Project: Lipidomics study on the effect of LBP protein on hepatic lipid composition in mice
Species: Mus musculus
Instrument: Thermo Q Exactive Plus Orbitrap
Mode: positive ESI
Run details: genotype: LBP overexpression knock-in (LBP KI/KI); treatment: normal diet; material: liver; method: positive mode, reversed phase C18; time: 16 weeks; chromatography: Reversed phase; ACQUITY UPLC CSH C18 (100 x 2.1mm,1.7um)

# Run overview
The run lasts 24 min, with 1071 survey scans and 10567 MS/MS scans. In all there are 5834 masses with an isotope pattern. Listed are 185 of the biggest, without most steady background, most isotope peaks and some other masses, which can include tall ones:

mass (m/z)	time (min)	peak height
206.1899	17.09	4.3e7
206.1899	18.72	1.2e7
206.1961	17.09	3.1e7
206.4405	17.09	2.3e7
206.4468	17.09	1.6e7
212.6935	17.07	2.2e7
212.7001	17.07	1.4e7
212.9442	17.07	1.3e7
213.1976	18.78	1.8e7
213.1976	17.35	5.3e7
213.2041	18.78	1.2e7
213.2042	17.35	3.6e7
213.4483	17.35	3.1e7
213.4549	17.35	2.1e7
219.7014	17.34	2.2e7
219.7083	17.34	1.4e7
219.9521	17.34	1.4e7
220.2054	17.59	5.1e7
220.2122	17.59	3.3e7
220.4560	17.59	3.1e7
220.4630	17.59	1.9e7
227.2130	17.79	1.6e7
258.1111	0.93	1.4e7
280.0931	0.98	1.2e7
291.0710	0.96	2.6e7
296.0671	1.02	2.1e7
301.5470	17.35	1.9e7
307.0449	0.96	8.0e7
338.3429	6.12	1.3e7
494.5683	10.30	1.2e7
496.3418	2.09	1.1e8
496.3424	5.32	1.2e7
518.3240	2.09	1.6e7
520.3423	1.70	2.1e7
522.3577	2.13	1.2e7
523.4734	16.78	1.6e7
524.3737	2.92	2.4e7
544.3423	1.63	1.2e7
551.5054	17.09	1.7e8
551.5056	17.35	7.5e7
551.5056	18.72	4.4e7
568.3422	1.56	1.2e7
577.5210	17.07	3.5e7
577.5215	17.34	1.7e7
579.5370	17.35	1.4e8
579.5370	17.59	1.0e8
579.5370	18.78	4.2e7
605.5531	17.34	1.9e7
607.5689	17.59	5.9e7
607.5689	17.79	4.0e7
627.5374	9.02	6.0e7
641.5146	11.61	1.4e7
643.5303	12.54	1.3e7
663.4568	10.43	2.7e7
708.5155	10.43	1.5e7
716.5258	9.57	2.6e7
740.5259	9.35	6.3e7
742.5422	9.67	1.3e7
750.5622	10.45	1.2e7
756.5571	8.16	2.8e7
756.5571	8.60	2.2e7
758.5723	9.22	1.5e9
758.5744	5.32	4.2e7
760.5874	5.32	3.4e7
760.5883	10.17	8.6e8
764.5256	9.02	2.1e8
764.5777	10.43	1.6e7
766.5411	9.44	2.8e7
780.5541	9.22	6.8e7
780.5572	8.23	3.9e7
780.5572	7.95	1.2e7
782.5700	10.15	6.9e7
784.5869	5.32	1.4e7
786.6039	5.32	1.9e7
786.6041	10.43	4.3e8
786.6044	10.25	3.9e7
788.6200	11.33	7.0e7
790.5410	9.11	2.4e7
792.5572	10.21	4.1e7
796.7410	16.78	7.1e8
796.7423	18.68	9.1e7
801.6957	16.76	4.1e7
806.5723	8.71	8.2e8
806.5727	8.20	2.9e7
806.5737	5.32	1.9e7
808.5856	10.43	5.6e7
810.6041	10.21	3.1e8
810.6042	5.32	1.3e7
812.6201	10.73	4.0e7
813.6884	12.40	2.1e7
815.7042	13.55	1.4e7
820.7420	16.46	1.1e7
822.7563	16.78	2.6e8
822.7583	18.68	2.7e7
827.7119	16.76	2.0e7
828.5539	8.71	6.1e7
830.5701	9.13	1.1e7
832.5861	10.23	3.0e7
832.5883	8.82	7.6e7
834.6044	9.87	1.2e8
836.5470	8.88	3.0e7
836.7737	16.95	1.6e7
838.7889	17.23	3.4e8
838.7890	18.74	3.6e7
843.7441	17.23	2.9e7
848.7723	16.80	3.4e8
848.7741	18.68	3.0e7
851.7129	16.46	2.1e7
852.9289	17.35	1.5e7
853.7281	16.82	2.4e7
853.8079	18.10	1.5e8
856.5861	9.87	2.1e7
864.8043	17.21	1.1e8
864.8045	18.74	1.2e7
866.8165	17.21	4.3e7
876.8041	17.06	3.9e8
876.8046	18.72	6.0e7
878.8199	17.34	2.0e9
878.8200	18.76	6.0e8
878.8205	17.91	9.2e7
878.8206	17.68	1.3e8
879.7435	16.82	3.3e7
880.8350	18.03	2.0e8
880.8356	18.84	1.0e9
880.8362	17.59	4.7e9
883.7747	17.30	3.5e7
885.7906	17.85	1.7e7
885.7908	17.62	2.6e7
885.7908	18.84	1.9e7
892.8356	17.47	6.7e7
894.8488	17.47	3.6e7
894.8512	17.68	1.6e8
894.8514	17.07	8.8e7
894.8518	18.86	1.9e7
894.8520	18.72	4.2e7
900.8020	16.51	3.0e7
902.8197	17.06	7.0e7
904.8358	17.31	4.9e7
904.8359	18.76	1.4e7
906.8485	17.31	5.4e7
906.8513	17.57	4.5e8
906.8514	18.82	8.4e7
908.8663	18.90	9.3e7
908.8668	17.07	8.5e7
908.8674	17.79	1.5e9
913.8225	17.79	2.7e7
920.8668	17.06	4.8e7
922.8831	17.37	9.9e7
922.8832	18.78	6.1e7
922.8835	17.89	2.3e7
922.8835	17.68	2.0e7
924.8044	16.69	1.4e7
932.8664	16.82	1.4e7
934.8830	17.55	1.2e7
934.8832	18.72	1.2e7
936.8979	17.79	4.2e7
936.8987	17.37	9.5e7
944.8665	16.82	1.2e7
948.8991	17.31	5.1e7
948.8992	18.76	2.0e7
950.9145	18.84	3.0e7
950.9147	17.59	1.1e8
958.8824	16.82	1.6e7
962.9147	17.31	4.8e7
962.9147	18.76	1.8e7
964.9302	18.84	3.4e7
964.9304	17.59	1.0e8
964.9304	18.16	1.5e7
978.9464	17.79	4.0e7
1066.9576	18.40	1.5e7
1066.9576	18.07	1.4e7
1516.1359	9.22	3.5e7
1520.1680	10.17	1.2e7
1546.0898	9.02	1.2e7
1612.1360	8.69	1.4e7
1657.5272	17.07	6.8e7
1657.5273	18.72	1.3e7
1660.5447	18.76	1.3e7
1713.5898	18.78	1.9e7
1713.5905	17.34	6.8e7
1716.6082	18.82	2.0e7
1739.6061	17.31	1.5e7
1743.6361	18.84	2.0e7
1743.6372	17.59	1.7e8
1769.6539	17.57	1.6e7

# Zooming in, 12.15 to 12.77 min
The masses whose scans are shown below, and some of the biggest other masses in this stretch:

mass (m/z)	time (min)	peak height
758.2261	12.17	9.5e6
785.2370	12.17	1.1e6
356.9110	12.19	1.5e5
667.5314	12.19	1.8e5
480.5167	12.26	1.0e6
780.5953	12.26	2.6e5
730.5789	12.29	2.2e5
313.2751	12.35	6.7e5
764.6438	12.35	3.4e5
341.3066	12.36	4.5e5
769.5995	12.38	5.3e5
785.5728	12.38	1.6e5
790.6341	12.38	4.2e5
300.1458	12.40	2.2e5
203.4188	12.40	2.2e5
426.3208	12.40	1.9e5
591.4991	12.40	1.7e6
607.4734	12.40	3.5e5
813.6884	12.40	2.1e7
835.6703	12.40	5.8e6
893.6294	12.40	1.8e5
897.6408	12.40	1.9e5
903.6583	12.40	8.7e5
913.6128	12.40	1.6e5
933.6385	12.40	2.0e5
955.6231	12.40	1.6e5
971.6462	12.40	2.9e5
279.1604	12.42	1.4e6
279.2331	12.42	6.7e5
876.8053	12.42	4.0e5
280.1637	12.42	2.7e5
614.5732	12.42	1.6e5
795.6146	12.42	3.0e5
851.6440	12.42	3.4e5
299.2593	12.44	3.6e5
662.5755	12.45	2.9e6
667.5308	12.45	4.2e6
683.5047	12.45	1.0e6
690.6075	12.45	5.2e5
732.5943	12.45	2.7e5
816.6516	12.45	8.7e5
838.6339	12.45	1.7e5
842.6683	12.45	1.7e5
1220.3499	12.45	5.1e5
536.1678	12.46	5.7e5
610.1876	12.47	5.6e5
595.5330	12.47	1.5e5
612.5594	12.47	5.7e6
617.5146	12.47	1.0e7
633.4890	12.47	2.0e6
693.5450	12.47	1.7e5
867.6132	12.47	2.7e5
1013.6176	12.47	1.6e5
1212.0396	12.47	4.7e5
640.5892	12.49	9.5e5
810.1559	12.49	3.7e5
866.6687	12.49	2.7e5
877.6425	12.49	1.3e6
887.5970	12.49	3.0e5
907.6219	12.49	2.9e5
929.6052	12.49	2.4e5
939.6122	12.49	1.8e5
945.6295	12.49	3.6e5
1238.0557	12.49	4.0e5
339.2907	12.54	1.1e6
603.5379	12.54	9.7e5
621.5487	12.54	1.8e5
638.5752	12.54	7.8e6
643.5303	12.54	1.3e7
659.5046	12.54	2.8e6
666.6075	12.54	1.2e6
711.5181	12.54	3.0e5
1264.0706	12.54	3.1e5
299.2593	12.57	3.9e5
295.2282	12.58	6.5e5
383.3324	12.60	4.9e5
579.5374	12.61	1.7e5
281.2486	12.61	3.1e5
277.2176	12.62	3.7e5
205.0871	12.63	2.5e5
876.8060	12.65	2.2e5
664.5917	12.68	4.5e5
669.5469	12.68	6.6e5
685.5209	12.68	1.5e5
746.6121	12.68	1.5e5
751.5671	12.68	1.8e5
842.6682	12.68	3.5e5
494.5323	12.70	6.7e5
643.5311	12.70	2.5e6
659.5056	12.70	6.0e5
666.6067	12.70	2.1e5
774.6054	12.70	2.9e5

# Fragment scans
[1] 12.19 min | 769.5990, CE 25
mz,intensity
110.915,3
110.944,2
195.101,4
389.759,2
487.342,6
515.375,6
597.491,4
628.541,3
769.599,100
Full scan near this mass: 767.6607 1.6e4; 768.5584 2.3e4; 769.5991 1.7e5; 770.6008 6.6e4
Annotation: Ion formula probably C46H82NaO7+.
Annotated peaks:
  m/z 769.599 precursor
  m/z 515.375 C30H52NaO5+
  m/z 487.342 C28H48NaO5+
  m/z 195.101 C9H16NaO3+

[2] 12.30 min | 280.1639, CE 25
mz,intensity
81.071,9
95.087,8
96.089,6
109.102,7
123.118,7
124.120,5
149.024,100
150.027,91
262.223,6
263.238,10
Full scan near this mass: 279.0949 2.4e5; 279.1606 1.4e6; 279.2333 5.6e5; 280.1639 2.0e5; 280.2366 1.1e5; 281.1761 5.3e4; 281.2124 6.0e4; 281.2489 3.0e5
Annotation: Composition C16H23O4+; not identified further. The selected precursor is its M+1 isotope peak. The spectrum may be mixed.

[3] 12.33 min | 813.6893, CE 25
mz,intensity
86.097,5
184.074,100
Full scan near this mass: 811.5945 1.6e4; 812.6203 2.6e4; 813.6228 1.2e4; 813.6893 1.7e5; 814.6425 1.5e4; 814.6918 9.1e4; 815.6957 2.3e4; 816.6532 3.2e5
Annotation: Lipid SM 42:2;O2 (C47H93N2O6P, [M+H]+); chains and positions are not fixed.
Annotated peaks:
  m/z 184.074 C5H15NO4P+
  m/z 86.097 C5H12N+

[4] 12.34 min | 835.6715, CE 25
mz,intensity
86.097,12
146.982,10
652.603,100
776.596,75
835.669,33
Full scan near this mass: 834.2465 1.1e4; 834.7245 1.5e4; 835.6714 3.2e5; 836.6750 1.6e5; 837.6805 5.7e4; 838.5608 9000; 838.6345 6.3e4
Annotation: Appears at about the same time as scan 3, and together they fit one molecule, C47H93N2O6P, as [M+H]+ there and [M+Na]+ here. Lipid SM 42:2;O2 (C47H93N2O6P, [M+Na]+); chains and positions are not fixed.
Annotated peaks:
  m/z 835.669 precursor
  m/z 652.603 C42H79NNaO2+
  m/z 146.982 C2H5NaO4P+
  m/z 86.097 C5H12N+

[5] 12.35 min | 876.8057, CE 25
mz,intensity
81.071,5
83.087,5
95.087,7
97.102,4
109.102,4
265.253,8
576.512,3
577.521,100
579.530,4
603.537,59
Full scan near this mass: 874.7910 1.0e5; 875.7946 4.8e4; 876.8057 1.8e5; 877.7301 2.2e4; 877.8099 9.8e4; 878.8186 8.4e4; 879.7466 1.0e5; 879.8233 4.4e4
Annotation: triacylglycerol; TG 52:2; C55H102O6; [M+NH4]+. Only the total of carbons and double bonds is known.
Annotated peaks:
  m/z 95.087 C7H11+
  m/z 83.087 C6H11+
  m/z 81.071 C6H9+

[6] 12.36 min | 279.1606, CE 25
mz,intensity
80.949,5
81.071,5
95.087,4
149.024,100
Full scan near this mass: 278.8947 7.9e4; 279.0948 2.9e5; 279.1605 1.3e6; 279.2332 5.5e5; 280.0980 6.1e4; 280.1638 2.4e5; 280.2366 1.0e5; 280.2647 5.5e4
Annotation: C16H23O4+; most likely C16H22O4 as [M+H]+. No structure assigned. Class: Benzene and substituted derivatives.
Annotated peaks:
  m/z 149.024 C8H5O3+
  m/z 81.071 C6H9+

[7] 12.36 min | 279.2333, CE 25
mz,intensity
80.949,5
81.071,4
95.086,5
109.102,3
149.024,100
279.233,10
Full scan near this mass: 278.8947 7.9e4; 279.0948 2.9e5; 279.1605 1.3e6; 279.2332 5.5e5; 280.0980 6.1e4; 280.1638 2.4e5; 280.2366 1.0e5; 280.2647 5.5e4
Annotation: Composition C18H31O2+; not identified further. Much of the strong signal is not assigned to this ion. The spectrum may be mixed.

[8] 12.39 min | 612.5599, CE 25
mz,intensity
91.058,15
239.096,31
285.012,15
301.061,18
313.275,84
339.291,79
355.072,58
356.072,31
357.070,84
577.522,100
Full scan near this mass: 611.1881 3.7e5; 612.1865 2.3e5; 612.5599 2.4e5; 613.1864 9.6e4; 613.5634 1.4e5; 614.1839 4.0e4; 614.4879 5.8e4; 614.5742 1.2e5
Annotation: Composition C37H74NO5+; not identified further.

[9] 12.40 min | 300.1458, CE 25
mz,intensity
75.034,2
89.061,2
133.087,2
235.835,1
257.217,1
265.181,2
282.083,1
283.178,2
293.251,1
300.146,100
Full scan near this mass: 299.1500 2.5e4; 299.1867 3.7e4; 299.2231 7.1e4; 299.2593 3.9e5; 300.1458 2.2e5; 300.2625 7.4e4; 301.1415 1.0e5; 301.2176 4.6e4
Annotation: Ion formula probably C14H22NO6+. This spectrum alone may not be enough to confirm it.

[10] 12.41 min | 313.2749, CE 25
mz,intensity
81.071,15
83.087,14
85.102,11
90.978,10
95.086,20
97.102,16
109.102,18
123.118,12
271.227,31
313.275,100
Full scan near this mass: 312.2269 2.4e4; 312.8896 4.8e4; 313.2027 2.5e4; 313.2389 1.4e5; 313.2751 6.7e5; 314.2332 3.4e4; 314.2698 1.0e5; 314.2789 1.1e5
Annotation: Composition C19H37O3+; not identified further. May be an in-source fragment.
Annotated peaks:
  m/z 313.275 precursor
  m/z 123.118 C9H15+
  m/z 109.102 C8H13+
  m/z 97.102 C7H13+
  m/z 95.086 C7H11+
  m/z 85.102 C6H13+
  m/z 83.087 C6H11+
  m/z 81.071 C6H9+

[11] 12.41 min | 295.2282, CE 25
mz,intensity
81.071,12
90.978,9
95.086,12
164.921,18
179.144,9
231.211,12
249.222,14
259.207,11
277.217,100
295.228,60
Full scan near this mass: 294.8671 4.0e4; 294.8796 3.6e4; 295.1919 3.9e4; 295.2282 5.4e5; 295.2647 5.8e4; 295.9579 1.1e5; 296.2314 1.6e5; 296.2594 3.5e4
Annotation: Composition C18H31O3+; not identified further.

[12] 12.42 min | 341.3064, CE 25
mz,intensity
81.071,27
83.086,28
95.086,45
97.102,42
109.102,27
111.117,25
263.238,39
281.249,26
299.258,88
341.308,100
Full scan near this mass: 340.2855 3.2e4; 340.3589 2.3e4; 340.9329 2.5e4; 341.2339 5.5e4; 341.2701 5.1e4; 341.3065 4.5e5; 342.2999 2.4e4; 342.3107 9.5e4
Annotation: C21H41O3+; most likely C21H40O3 as [M+H]+. No structure assigned.
Annotated peaks:
  m/z 341.308 precursor
  m/z 111.117 C8H15+
  m/z 109.102 C8H13+
  m/z 97.102 C7H13+
  m/z 95.086 C7H11+
  m/z 83.086 C6H11+
  m/z 81.071 C6H9+

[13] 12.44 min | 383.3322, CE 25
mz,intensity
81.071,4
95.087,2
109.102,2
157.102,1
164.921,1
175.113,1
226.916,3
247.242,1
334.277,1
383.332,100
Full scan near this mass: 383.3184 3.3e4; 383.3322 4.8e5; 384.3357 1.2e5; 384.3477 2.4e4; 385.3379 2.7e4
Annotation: Composition C27H43O+; not identified further. Class: Steroids and steroid derivatives.
Annotated peaks:
  m/z 383.332 precursor
  m/z 175.113 C12H15O+
  m/z 157.102 C12H13+
  m/z 109.102 C8H13+
  m/z 95.087 C7H11+
  m/z 81.071 C6H9+
Candidates, with the chance of each:
  0.20 3,5-cholestadien-7-one, CC(C)CCCC(C)C1CCC2C3C(=O)C=C4C=CCCC4(C)C3CCC12C as [M+H]+
  0.12 CC(C)CCCC(C)C1CCC2C3=CC=C4CC(=O)CCC4(C)C3CCC21C as [M+H]+
  0.06 7-Oxocholesterol, CC(C)CCCC(C)C1CCC2C3C(=O)C=C4CC(O)CCC4(C)C3CCC12C as [M+H-H2O]+
  0.05 CC(C)CCCC(C)C1CCC2C3C(C=O)=C4C=CCCC4(C)C3CCC12C as [M+H]+
  0.03 CC(C)CCCC(C)C1CCC2C3CC(=O)C4=CC=CCC4(C)C3CCC12C as [M+H]+
  0.54 something else

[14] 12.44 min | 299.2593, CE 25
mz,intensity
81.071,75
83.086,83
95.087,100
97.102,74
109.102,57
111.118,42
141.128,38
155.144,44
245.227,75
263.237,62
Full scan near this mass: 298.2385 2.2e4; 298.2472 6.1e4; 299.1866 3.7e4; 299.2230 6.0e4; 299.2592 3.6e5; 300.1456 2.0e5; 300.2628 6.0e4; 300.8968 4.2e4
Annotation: C18H35O3+; most likely C18H34O3 as [M+H]+. No structure assigned.
Annotated peaks:
  m/z 155.144 C10H19O+
  m/z 141.128 C9H17O+
  m/z 111.118 C8H15+
  m/z 109.102 C8H13+
  m/z 97.102 C7H13+
  m/z 95.087 C7H11+
  m/z 83.086 C6H11+
  m/z 81.071 C6H9+
Candidates for C18H34O3 [M+H]+, with the chance of each:
  0.11 FA 18:1+1O, CCCCCCCCC1OC1CCCCCCCC(=O)O
  0.05 10-Oxooctadecanoic acid, CCCCCCCCC(=O)CCCCCCCCC(=O)O
  0.04 12-Oxooctadecanoic acid, CCCCCCC(=O)CCCCCCCCCCC(=O)O
  0.80 something else

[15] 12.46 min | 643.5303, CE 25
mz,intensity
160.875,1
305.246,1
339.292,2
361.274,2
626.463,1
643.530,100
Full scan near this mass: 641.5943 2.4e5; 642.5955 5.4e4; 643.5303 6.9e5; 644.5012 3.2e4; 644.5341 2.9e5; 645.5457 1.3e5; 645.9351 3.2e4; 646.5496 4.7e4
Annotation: C39H72NaO5+; most likely C39H72O5 as [M+Na]+. No structure assigned. Class: Glycerolipids.
Annotated peaks:
  m/z 643.530 precursor
  m/z 361.274 C21H38NaO3+
  m/z 339.292 C21H39O3+

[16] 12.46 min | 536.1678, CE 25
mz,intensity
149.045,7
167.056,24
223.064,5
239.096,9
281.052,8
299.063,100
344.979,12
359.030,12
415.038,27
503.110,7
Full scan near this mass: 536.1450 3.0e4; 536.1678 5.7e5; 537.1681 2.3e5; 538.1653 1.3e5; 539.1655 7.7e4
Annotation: Likely siloxane background ion.

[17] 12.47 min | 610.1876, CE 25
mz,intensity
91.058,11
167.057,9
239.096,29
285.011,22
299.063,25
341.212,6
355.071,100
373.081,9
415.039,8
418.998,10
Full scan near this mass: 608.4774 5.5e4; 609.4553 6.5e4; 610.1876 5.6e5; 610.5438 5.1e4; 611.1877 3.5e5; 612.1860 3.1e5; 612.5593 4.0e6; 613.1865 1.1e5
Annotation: Likely siloxane background ion.

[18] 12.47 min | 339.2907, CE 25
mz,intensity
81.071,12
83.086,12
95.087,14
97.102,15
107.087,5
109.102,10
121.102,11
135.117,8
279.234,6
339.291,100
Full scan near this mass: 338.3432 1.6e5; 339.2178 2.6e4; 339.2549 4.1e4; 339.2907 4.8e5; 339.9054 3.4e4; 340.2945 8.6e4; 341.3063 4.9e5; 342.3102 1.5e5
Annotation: Composition C21H39O3+; not identified further. Class: Glycerolipids. May be an in-source fragment.
Annotated peaks:
  m/z 339.291 precursor
  m/z 279.234 C18H31O2+ (loss of C3H8O)
  m/z 135.117 C10H15+
  m/z 121.102 C9H13+
  m/z 109.102 C8H13+
  m/z 107.087 C8H11+
  m/z 97.102 C7H13+
  m/z 95.087 C7H11+
  m/z 83.086 C6H11+
  m/z 81.071 C6H9+

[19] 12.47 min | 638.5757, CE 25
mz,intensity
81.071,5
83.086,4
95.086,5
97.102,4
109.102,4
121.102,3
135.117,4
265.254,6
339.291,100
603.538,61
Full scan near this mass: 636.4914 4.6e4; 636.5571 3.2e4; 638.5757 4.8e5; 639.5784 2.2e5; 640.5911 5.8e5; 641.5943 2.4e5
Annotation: Comes out with scan 15, and together they fit one molecule, C39H72O5, as [M+Na]+ there and [M+NH4]+ here. DG 18:1_18:1, C39H72O5, [M+NH4]+; diacylglycerol by its class-specific fragments.
Annotated peaks:
  m/z 603.538 C39H71O4+ (loss of H2O + NH3)
  m/z 265.254 C18H33O+
  m/z 135.117 C10H15+
  m/z 97.102 C7H13+
  m/z 95.086 C7H11+
  m/z 81.071 C6H9+

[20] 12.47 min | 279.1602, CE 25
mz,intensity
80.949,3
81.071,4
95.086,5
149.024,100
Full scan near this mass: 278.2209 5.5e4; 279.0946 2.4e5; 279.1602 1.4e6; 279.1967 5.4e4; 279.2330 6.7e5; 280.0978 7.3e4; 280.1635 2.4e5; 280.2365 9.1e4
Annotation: C16H23O4+; most likely C16H22O4 as [M+H]+. No structure assigned. Class: Benzene and substituted derivatives.
Annotated peaks:
  m/z 149.024 C8H5O3+
  m/z 95.086 C7H11+
  m/z 81.071 C6H9+

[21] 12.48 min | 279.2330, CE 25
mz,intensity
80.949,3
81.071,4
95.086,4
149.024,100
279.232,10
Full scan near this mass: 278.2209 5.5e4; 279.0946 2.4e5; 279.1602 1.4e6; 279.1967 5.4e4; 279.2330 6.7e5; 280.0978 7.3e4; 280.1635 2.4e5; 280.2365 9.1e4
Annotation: Composition C18H31O2+; not identified further. Much of the strong signal is not assigned to this ion. The spectrum may be mixed.

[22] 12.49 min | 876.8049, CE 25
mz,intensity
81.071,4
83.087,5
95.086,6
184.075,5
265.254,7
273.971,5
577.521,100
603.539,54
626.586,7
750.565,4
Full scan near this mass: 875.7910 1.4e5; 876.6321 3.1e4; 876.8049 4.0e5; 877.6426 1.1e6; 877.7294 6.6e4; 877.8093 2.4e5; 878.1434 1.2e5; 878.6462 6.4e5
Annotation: [M+NH4]+ of TG 52:2, C55H102O6 (rule-based lipid annotation). Sum composition; the individual chains are not resolved.
Annotated peaks:
  m/z 603.539 C39H71O4+
  m/z 265.254 C18H33O+
  m/z 95.086 C7H11+
  m/z 83.087 C6H11+
  m/z 81.071 C6H9+

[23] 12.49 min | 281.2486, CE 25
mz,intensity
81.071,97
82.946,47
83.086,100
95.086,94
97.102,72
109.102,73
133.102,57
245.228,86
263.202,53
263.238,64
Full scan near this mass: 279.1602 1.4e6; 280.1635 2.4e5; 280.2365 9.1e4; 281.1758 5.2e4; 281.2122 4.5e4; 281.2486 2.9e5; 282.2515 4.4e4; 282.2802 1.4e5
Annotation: Composition C18H33O2+; not identified further.
Annotated peaks:
  m/z 245.228 C18H29+ (loss of 2 H2O)
  m/z 133.102 C10H13+
  m/z 109.102 C8H13+
  m/z 97.102 C7H13+
  m/z 95.086 C7H11+
  m/z 83.086 C6H11+
  m/z 81.071 C6H9+

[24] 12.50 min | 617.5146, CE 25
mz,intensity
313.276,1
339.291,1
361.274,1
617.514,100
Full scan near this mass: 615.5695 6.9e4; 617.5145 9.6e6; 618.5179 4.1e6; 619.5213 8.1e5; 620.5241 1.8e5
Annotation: Comes out with scan 8, and together they fit one molecule, C37H70O5, as [M+NH4]+ there and [M+Na]+ here. The ion is then C37H70NaO5+.
Annotated peaks:
  m/z 617.514 precursor
  m/z 361.274 C21H38NaO3+
  m/z 313.276 C19H37O3+

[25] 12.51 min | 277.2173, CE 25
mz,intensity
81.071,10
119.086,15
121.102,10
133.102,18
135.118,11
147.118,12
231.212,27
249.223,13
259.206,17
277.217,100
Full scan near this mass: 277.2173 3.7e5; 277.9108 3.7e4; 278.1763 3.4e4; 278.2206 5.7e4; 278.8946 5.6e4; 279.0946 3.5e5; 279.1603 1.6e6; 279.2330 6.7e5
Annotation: Composition C18H29O2+; not identified further.
Annotated peaks:
  m/z 277.217 precursor
  m/z 249.223 C17H29O+ (loss of CO)
  m/z 231.212 C17H27+ (loss of CH2O2)
  m/z 147.118 C11H15+
  m/z 135.118 C10H15+
  m/z 133.102 C10H13+
  m/z 121.102 C9H13+
  m/z 119.086 C9H11+
  m/z 81.071 C6H9+

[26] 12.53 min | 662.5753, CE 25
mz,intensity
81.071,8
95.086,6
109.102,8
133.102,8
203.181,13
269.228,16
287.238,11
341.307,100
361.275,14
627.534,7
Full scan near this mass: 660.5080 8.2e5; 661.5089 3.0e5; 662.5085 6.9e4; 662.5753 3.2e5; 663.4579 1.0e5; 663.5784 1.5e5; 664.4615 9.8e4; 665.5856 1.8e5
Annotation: C41H72O5, [M+NH4]+: DG 18:0_20:4 or an isomer (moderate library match). Class: diacylglycerol.
Annotated peaks:
  m/z 341.307 C21H41O3+
  m/z 287.238 C20H31O+
  m/z 269.228 C20H29+
  m/z 203.181 C15H23+
  m/z 133.102 C10H13+
  m/z 109.102 C8H13+
  m/z 95.086 C7H11+

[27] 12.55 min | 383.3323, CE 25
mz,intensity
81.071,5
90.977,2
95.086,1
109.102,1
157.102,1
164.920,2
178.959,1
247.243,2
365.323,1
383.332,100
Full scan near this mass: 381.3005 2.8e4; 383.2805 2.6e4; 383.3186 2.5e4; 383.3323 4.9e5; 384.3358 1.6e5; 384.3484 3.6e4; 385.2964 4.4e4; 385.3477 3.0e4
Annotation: Composition C27H43O+; not identified further. Class: Steroids and steroid derivatives.
Annotated peaks:
  m/z 383.332 precursor
  m/z 365.323 C27H41+ (loss of H2O)
  m/z 157.102 C12H13+
  m/z 109.102 C8H13+
  m/z 95.086 C7H11+
  m/z 81.071 C6H9+
Candidates, with the chance of each:
  0.21 3,5-cholestadien-7-one, CC(C)CCCC(C)C1CCC2C3C(=O)C=C4C=CCCC4(C)C3CCC12C as [M+H]+
  0.12 CC(C)CCCC(C)C1CCC2C3=CC=C4CC(=O)CCC4(C)C3CCC21C as [M+H]+
  0.06 7-Oxocholesterol, CC(C)CCCC(C)C1CCC2C3C(=O)C=C4CC(O)CCC4(C)C3CCC12C as [M+H-H2O]+
  0.05 CC(C)CCCC(C)C1CCC2C3C(C=O)=C4C=CCCC4(C)C3CCC12C as [M+H]+
  0.03 CC(C)CCCC(C)C1CCC2C3CC(=O)C4=CC=CCC4(C)C3CCC12C as [M+H]+
  0.53 something else

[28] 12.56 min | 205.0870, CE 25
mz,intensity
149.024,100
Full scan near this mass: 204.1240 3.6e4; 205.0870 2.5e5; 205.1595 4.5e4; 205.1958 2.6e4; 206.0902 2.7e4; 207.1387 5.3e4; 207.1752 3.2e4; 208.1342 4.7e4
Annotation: Composition C12H13O3+; not identified further.
Annotated peaks:
  m/z 149.024 C8H5O3+ (loss of C4H8)
Candidates for C12H14O4 [M+H-H2O]+, with the chance of each:
  0.27 Diethyl phthalate, CCOC(=O)c1ccccc1C(=O)OCC
  0.73 something else

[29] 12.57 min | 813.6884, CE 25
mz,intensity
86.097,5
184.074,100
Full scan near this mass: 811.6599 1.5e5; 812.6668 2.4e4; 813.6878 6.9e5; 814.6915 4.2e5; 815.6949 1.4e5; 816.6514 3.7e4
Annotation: Lipid SM 42:2;O2 (C47H93N2O6P, [M+H]+); chains and positions are not fixed.
Annotated peaks:
  m/z 184.074 C5H15NO4P+
  m/z 86.097 C5H12N+

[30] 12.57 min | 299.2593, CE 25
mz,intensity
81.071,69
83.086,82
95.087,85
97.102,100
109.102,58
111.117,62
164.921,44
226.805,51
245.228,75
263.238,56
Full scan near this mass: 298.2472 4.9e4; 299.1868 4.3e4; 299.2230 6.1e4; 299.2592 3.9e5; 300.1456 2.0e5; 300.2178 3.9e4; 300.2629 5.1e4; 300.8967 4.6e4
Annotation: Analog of FA 18:2; mass difference +18.0106, +H2O. Ion formula C18H35O3+. The scaffold is a hypothesis.
Annotated peaks:
  m/z 245.228 C18H29+ (loss of 3 H2O)
  m/z 111.117 C8H15+
  m/z 109.102 C8H13+
  m/z 97.102 C7H13+
  m/z 95.087 C7H11+
  m/z 83.086 C6H11+
  m/z 81.071 C6H9+

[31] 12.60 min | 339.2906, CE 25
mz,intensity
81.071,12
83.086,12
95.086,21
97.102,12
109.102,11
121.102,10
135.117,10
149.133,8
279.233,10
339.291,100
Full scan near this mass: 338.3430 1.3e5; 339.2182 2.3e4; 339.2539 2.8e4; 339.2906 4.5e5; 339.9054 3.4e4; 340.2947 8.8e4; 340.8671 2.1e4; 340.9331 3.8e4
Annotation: Composition C21H39O3+; not identified further. Class: Glycerolipids. May be an in-source fragment.
Annotated peaks:
  m/z 339.291 precursor
  m/z 279.233 C18H31O2+ (loss of C3H8O)
  m/z 149.133 C11H17+
  m/z 135.117 C10H15+
  m/z 121.102 C9H13+
  m/z 109.102 C8H13+
  m/z 97.102 C7H13+
  m/z 95.086 C7H11+
  m/z 83.086 C6H11+
  m/z 81.071 C6H9+

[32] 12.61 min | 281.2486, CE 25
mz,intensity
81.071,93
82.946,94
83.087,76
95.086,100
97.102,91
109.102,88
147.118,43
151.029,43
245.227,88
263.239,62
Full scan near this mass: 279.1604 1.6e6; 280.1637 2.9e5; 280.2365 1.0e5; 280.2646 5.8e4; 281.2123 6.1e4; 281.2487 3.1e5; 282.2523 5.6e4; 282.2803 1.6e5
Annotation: Composition C18H33O2+; not identified further. Class: Fatty Acyls.
Annotated peaks:
  m/z 263.239 C18H31O+ (loss of H2O)
  m/z 147.118 C11H15+
  m/z 109.102 C8H13+
  m/z 97.102 C7H13+
  m/z 95.086 C7H11+
  m/z 83.087 C6H11+
  m/z 81.071 C6H9+

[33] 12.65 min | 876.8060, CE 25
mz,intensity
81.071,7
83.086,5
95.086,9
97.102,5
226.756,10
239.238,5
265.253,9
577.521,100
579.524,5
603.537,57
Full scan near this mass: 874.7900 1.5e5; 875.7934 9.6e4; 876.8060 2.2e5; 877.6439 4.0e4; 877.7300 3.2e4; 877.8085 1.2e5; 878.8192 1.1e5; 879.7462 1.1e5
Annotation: [M+NH4]+ of TG 52:2, C55H102O6 (rule-based lipid annotation). Only the total of carbons and double bonds is known.
Annotated peaks:
  m/z 97.102 C7H13+
  m/z 95.086 C7H11+
  m/z 83.086 C6H11+
  m/z 81.071 C6H9+

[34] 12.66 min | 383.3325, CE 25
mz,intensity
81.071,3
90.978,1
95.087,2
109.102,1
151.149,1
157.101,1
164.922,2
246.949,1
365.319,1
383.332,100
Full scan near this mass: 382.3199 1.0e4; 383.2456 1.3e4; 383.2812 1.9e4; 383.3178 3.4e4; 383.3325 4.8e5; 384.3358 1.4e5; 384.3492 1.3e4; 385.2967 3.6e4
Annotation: Composition C27H43O+; not identified further. Class: Steroids and steroid derivatives.
Annotated peaks:
  m/z 383.332 precursor
  m/z 151.149 C11H19+
  m/z 109.102 C8H13+
  m/z 95.087 C7H11+
  m/z 81.071 C6H9+
Candidates, with the chance of each:
  0.21 3,5-cholestadien-7-one, CC(C)CCCC(C)C1CCC2C3C(=O)C=C4C=CCCC4(C)C3CCC12C as [M+H]+
  0.12 CC(C)CCCC(C)C1CCC2C3=CC=C4CC(=O)CCC4(C)C3CCC21C as [M+H]+
  0.06 7-Oxocholesterol, CC(C)CCCC(C)C1CCC2C3C(=O)C=C4CC(O)CCC4(C)C3CCC12C as [M+H-H2O]+
  0.05 CC(C)CCCC(C)C1CCC2C3C(C=O)=C4C=CCCC4(C)C3CCC12C as [M+H]+
  0.03 CC(C)CCCC(C)C1CCC2C3CC(=O)C4=CC=CCC4(C)C3CCC12C as [M+H]+
  0.53 something else

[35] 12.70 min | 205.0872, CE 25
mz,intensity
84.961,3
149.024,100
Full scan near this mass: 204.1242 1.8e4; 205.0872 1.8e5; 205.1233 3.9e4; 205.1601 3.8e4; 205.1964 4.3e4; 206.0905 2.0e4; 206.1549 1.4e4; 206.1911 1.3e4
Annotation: Composition C12H13O3+; not identified further.
Annotated peaks:
  m/z 149.024 C8H5O3+ (loss of C4H8)
Candidates for C12H14O4 [M+H-H2O]+, with the chance of each:
  0.27 Diethyl phthalate, CCOC(=O)c1ccccc1C(=O)OCC
  0.73 something else

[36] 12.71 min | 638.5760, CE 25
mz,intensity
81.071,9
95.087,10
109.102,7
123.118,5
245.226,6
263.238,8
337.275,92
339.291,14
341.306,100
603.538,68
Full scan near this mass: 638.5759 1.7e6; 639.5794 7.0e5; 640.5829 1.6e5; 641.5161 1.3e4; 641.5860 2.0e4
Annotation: This mass peaks at the same time as that of scan 15, and together they fit one molecule, C39H72O5, as [M+Na]+ there and [M+NH4]+ here. The fragments point to diacylglycerol: DG 18:0_18:2, C39H72O5, [M+NH4]+. Chain lengths come from the fragments; sn-positions and double-bond positions are open.
Annotated peaks:
  m/z 603.538 C39H71O4+ (loss of H2O + NH3)
  m/z 263.238 C18H31O+
  m/z 123.118 C9H15+
  m/z 109.102 C8H13+
  m/z 95.087 C7H11+
  m/z 81.071 C6H9+

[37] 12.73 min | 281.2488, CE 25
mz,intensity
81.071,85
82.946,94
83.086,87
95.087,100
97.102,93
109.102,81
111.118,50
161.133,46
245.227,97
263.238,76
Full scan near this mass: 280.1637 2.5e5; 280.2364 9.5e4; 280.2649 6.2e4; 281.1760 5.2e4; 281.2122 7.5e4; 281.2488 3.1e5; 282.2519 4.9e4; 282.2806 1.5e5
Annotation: Composition C18H33O2+; not identified further. Class: Fatty Acyls.
Annotated peaks:
  m/z 111.118 C8H15+
  m/z 109.102 C8H13+
  m/z 97.102 C7H13+
  m/z 95.087 C7H11+
  m/z 83.086 C6H11+
  m/z 81.071 C6H9+

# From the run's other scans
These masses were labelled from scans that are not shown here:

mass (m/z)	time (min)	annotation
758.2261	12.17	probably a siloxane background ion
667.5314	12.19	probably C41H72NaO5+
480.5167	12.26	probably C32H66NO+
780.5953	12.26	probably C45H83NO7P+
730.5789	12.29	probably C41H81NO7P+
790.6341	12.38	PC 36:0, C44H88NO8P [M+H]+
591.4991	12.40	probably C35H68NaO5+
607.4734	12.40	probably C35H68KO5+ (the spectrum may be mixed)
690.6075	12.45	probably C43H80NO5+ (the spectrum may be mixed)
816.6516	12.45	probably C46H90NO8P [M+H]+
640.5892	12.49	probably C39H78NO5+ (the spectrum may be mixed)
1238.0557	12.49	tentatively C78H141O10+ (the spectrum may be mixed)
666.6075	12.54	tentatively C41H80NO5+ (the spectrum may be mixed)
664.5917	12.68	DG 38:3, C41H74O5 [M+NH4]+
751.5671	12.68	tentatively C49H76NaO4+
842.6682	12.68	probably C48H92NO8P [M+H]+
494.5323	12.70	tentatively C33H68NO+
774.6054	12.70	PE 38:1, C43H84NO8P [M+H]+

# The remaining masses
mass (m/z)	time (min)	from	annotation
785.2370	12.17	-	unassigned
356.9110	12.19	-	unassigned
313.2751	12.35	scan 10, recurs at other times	C19H37O3+ (perhaps background, or a peak's tail)
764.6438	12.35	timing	probably [M+NH4]+ of the molecule that gives 769.5995 (tentatively C46H82O7)
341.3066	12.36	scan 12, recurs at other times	probably C21H40O3 [M+H]+ (perhaps background, or a peak's tail)
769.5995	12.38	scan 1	tentatively C46H82NaO7+, which with 764.6438 and 785.5728 fits [M+Na]+ of C46H82O7
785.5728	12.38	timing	probably [M+K]+ of the molecule that gives 769.5995 (tentatively C46H82O7)
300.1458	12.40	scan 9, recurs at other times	tentatively C14H22NO6+ (perhaps background, or a peak's tail)
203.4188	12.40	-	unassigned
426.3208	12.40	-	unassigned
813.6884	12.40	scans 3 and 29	SM 42:2;O2, C47H93N2O6P [M+H]+
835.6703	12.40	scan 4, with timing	probably [M+Na]+ of the molecule that gives 813.6884 (SM 42:2;O2)
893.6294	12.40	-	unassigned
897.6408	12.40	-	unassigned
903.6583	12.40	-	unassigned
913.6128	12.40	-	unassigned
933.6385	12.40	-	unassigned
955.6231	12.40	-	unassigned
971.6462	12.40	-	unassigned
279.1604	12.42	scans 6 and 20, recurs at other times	probably C16H22O4 [M+H]+ (perhaps background, or a peak's tail)
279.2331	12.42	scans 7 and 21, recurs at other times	probably C18H31O2+ (the spectrum may be mixed) (perhaps background, or a peak's tail)
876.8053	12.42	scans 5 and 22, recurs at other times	TG 52:2, C55H102O6 [M+NH4]+ (perhaps background, or a peak's tail)
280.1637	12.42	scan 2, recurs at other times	perhaps an isotope peak of C16H23O4+ (perhaps background, or a peak's tail)
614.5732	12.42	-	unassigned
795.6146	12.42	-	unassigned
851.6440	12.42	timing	probably [M+K]+ of the molecule that gives 813.6884 (SM 42:2;O2)
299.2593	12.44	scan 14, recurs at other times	probably C18H34O3 [M+H]+ (perhaps background, or a peak's tail)
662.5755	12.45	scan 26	tentatively DG 18:0_20:4 or an isomer, C41H72O5 [M+NH4]+
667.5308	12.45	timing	probably [M+Na]+ of the molecule that gives 662.5755 (tentatively DG 18:0_20:4 or an isomer)
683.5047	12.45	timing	probably [M+K]+ of the molecule that gives 662.5755 (tentatively DG 18:0_20:4 or an isomer)
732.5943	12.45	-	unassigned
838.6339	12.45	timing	probably [M+Na]+ of the molecule that gives 816.6516 (C46H90NO8P)
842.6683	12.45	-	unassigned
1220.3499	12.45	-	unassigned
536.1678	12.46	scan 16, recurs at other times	probably a siloxane background ion (perhaps background, or a peak's tail)
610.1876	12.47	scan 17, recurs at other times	probably a siloxane background ion (perhaps background, or a peak's tail)
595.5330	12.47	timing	probably [M+H]+ of the molecule that gives 617.5146 (tentatively C37H70O5)
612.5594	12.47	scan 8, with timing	probably [M+NH4]+ of the molecule that gives 617.5146 (tentatively C37H70O5)
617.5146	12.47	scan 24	tentatively C37H70NaO5+, which with 595.5330, 612.5594, 633.4890 and 1212.0396 fits [M+Na]+ of C37H70O5
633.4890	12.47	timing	probably [M+K]+ of the molecule that gives 617.5146 (tentatively C37H70O5)
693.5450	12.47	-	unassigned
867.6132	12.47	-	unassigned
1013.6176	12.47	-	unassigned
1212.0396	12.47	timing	probably [2M+Na]+ of the molecule that gives 617.5146 (tentatively C37H70O5)
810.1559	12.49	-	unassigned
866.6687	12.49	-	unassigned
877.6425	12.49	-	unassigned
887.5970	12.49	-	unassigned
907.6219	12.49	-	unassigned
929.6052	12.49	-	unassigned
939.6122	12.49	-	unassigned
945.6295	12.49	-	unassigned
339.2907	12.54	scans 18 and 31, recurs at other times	C21H39O3+ (perhaps background, or a peak's tail)
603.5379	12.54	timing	probably [M+H-H2O]+ of the molecule that gives 638.5752 (DG 18:1_18:1)
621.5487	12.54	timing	probably [M+H]+ of the molecule that gives 638.5752 (DG 18:1_18:1)
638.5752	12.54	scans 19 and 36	DG 18:1_18:1, C39H72O5 [M+NH4]+
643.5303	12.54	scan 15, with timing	probably [M+Na]+ of the molecule that gives 638.5752 (DG 18:1_18:1)
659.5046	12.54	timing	probably [M+K]+ of the molecule that gives 638.5752 (DG 18:1_18:1)
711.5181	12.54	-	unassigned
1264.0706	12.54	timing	probably [2M+Na]+ of the molecule that gives 638.5752 (DG 18:1_18:1)
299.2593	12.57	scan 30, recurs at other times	C18H35O3+ (perhaps background, or a peak's tail)
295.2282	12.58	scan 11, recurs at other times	probably C18H31O3+ (perhaps background, or a peak's tail)
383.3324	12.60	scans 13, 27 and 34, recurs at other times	C27H43O+ (perhaps background, or a peak's tail)
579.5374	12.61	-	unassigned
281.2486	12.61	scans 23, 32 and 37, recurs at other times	C18H33O2+ (perhaps background, or a peak's tail)
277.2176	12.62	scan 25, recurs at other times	C18H29O2+ (perhaps background, or a peak's tail)
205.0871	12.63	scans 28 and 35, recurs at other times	C12H13O3+ (perhaps background, or a peak's tail)
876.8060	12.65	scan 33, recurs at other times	TG 52:2, C55H102O6 [M+NH4]+ (perhaps background, or a peak's tail)
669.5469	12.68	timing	probably [M+Na]+ of the molecule that gives 664.5917 (DG 38:3)
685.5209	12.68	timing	probably [M+K]+ of the molecule that gives 664.5917 (DG 38:3)
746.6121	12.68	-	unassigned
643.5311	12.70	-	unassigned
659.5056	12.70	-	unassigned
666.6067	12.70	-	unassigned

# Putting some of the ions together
- At 12.38 min, 3 masses probably come from one molecule, C46H82O7: 769.5995 [M+Na]+, 764.6438 [M+NH4]+ and 785.5728 [M+K]+.
- At 12.40 min, 3 masses probably come from one molecule, SM 42:2;O2 (C47H93N2O6P): 813.6884 [M+H]+, 835.6703 [M+Na]+ and 851.6440 [M+K]+.
- At 12.45 min, 3 masses probably come from one molecule, tentatively DG 18:0_20:4 or an isomer (C41H72O5): 662.5755 [M+NH4]+, 667.5308 [M+Na]+ and 683.5047 [M+K]+.
- At 12.45 min, 2 masses probably come from one molecule, C46H90NO8P: 816.6516 [M+H]+ and 838.6339 [M+Na]+.
- At 12.47 min, 5 masses probably come from one molecule, C37H70O5: 617.5146 [M+Na]+, 595.5330 [M+H]+, 612.5594 [M+NH4]+, 633.4890 [M+K]+ and 1212.0396 [2M+Na]+.
- At 12.54 min, 6 masses probably come from one molecule, DG 18:1_18:1 (C39H72O5): 638.5752 [M+NH4]+, 621.5487 [M+H]+, 643.5303 [M+Na]+, 659.5046 [M+K]+, 603.5379 [M+H-H2O]+ and 1264.0706 [2M+Na]+.
- At 12.68 min, 3 masses probably come from one molecule, DG 38:3 (C41H74O5): 664.5917 [M+NH4]+, 669.5469 [M+Na]+ and 685.5209 [M+K]+.